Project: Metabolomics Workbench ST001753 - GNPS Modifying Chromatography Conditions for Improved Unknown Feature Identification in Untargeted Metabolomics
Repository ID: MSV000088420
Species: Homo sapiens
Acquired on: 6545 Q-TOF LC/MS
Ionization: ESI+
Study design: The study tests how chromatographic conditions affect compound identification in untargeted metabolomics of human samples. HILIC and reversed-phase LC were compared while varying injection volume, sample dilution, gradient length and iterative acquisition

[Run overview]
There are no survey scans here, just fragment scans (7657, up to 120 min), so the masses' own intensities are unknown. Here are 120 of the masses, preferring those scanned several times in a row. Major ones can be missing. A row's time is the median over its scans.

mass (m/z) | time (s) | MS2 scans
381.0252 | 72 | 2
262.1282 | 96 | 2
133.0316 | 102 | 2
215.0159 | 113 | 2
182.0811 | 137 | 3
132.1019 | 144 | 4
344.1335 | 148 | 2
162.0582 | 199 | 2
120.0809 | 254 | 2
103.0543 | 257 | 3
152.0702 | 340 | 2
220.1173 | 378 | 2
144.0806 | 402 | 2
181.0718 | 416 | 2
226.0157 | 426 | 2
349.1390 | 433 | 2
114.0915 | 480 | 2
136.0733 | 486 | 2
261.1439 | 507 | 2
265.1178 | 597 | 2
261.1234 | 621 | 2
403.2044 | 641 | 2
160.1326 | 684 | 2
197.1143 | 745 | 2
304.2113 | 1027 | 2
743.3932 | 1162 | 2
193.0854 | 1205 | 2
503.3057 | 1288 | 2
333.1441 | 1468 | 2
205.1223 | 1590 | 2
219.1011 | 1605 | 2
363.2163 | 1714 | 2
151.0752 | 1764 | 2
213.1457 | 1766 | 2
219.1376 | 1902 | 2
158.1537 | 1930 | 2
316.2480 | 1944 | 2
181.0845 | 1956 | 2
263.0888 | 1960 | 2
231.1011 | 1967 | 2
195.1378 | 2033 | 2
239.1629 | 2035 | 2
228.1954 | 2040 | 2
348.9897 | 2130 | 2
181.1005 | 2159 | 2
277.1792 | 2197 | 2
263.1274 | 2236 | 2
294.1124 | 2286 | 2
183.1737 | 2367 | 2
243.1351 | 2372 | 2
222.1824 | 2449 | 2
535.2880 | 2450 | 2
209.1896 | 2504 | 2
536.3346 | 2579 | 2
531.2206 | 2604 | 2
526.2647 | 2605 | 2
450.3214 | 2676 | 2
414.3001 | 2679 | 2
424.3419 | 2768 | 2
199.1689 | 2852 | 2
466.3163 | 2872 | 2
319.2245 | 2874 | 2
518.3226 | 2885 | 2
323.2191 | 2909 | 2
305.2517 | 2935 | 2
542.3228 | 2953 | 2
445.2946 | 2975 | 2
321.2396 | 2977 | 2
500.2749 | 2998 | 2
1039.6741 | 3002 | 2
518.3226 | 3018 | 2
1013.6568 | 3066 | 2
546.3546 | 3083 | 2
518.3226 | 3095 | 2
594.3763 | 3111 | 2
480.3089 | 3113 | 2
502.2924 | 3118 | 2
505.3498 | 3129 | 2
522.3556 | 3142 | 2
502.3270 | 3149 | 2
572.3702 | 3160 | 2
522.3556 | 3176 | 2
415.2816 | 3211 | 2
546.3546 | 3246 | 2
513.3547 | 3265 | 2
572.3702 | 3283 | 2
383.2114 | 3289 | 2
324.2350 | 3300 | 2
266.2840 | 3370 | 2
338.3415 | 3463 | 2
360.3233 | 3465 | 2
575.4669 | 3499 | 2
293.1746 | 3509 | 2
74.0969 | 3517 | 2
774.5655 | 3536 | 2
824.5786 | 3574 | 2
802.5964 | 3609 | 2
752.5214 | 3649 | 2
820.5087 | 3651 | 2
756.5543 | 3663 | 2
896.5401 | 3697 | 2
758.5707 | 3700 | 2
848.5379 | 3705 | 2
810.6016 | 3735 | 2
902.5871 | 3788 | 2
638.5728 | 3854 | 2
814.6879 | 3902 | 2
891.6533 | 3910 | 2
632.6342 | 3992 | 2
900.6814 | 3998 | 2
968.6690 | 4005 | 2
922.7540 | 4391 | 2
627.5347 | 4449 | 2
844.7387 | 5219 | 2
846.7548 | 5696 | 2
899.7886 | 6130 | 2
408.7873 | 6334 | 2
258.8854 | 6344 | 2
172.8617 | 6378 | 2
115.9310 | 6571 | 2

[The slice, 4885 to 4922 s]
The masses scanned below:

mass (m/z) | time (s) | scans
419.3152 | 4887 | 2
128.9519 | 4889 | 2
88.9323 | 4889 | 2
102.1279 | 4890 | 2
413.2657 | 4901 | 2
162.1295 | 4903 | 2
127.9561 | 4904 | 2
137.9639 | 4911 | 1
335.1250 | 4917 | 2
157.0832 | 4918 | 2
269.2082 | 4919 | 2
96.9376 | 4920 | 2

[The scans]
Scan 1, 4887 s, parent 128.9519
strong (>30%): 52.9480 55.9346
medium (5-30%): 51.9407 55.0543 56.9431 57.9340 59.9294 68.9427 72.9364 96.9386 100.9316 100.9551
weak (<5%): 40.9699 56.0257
Likely inorganic or metal-containing ion.

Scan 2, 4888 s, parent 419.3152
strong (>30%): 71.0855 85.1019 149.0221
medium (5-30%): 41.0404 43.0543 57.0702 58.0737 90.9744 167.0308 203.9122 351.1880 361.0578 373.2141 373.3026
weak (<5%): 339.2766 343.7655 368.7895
Fragments with one fitting formula: 85.1019 C6H13+, 71.0855 C5H11+, 57.0702 C4H9+, 43.0543 C3H7+. Candidate ion formulas, none certain: C26H43O4+, score 0.83. The first would be C26H42O4 as [M+H]+. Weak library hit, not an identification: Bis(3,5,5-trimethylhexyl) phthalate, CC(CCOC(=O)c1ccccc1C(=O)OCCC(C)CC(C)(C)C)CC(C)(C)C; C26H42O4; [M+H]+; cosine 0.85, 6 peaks.

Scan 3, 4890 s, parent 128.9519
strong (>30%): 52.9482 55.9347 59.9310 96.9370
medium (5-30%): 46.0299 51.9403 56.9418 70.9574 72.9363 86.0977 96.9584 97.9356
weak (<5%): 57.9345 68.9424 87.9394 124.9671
Likely inorganic or metal-containing ion.

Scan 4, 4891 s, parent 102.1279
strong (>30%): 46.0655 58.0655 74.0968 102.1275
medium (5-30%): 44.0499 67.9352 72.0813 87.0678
Neutral losses: C2H4 to 74.0968, C4H8 to 46.0655. Tentatively Triethylamine, CCN(CC)CC or a related isomer (C6H15N, [M+H]+). Likely class: Organonitrogen compounds.
Possible structures for C6H15N [M+H]+ (probability):
  Triethylamine, CCN(CC)CC 0.47
  not listed 0.53

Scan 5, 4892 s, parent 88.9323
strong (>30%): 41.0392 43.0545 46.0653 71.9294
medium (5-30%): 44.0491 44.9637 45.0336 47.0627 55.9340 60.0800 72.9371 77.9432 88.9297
Reads as iron adduct ion (FeHO2+).

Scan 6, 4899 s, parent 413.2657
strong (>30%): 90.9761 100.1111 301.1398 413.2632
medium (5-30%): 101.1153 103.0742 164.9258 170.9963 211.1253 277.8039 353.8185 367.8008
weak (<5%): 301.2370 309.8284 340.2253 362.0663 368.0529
Ion formula C24H38NaO4+; adduct and structure open. This scan alone may not settle the call.

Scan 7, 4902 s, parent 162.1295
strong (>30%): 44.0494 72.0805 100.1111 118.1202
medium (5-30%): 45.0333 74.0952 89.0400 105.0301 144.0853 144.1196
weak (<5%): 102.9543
Fragments with one fitting formula: 100.1111 C6H14N+, 72.0805 C4H10N+, 44.0494 C2H6N+. No confident formula. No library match.

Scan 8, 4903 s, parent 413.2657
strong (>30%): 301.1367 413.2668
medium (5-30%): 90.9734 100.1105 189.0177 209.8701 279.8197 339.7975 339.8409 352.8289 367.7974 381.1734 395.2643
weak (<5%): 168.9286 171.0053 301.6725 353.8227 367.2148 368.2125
Ion formula C24H38NaO4+; adduct and structure open.

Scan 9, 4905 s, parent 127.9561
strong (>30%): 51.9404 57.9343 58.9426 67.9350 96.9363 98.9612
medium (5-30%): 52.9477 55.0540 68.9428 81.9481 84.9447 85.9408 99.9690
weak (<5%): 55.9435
Likely inorganic or metal-containing ion.

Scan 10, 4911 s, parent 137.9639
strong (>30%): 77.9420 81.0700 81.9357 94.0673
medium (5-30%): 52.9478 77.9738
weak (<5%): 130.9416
Likely inorganic or metal-containing ion.

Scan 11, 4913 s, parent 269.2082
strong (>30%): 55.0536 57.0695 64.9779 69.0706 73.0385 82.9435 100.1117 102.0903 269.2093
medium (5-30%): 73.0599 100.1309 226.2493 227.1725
Fragments with one fitting formula: 69.0706 C5H9+, 57.0695 C4H9+, 55.0536 C4H7+. No confident formula. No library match.

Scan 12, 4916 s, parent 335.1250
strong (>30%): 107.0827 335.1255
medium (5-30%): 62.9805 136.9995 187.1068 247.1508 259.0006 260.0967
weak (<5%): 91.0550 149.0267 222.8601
Tentatively Benzyl butyl phthalate, CCCCOC(=O)c1ccccc1C(=O)OCc1ccccc1 or a related isomer (C19H20O4, [M+Na]+).

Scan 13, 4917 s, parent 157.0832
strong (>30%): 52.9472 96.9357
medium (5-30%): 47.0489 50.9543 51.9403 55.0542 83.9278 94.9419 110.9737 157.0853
Likely inorganic or metal-containing ion.

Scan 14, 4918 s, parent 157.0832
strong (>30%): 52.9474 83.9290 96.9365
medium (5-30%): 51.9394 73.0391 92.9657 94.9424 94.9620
Likely inorganic or metal-containing ion.

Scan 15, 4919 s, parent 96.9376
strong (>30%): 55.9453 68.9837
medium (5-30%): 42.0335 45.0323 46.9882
Likely inorganic or metal-containing ion.

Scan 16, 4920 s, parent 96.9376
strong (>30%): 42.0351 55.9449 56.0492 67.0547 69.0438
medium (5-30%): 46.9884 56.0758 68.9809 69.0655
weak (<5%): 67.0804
No confident formula. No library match.

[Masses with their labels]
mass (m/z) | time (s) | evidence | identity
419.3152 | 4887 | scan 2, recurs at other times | unknown (perhaps background, or a peak's tail)
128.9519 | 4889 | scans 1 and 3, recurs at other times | probably an inorganic or metal-containing ion (perhaps background, or a peak's tail)
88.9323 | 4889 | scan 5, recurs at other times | probably an iron adduct ion (perhaps background, or a peak's tail)
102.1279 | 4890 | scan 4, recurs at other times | tentatively Triethylamine or an isomer, C6H15N [M+H]+, usually a lab contaminant (perhaps background, or a peak's tail)
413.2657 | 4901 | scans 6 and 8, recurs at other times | probably C24H38NaO4+ (perhaps background, or a peak's tail)
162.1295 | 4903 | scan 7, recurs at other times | unknown (perhaps background, or a peak's tail)
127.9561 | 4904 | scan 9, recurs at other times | probably an inorganic or metal-containing ion (perhaps background, or a peak's tail)
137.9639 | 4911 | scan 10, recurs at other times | probably an inorganic or metal-containing ion (perhaps background, or a peak's tail)
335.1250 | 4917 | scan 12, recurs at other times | tentatively Benzyl butyl phthalate or an isomer, C19H20O4 [M+Na]+, usually a lab contaminant (perhaps background, or a peak's tail)
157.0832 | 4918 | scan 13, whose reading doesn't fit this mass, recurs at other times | unknown (perhaps background, or a peak's tail)
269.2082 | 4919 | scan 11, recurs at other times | unknown (perhaps background, or a peak's tail)
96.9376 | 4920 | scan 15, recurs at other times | probably an inorganic or metal-containing ion (perhaps background, or a peak's tail)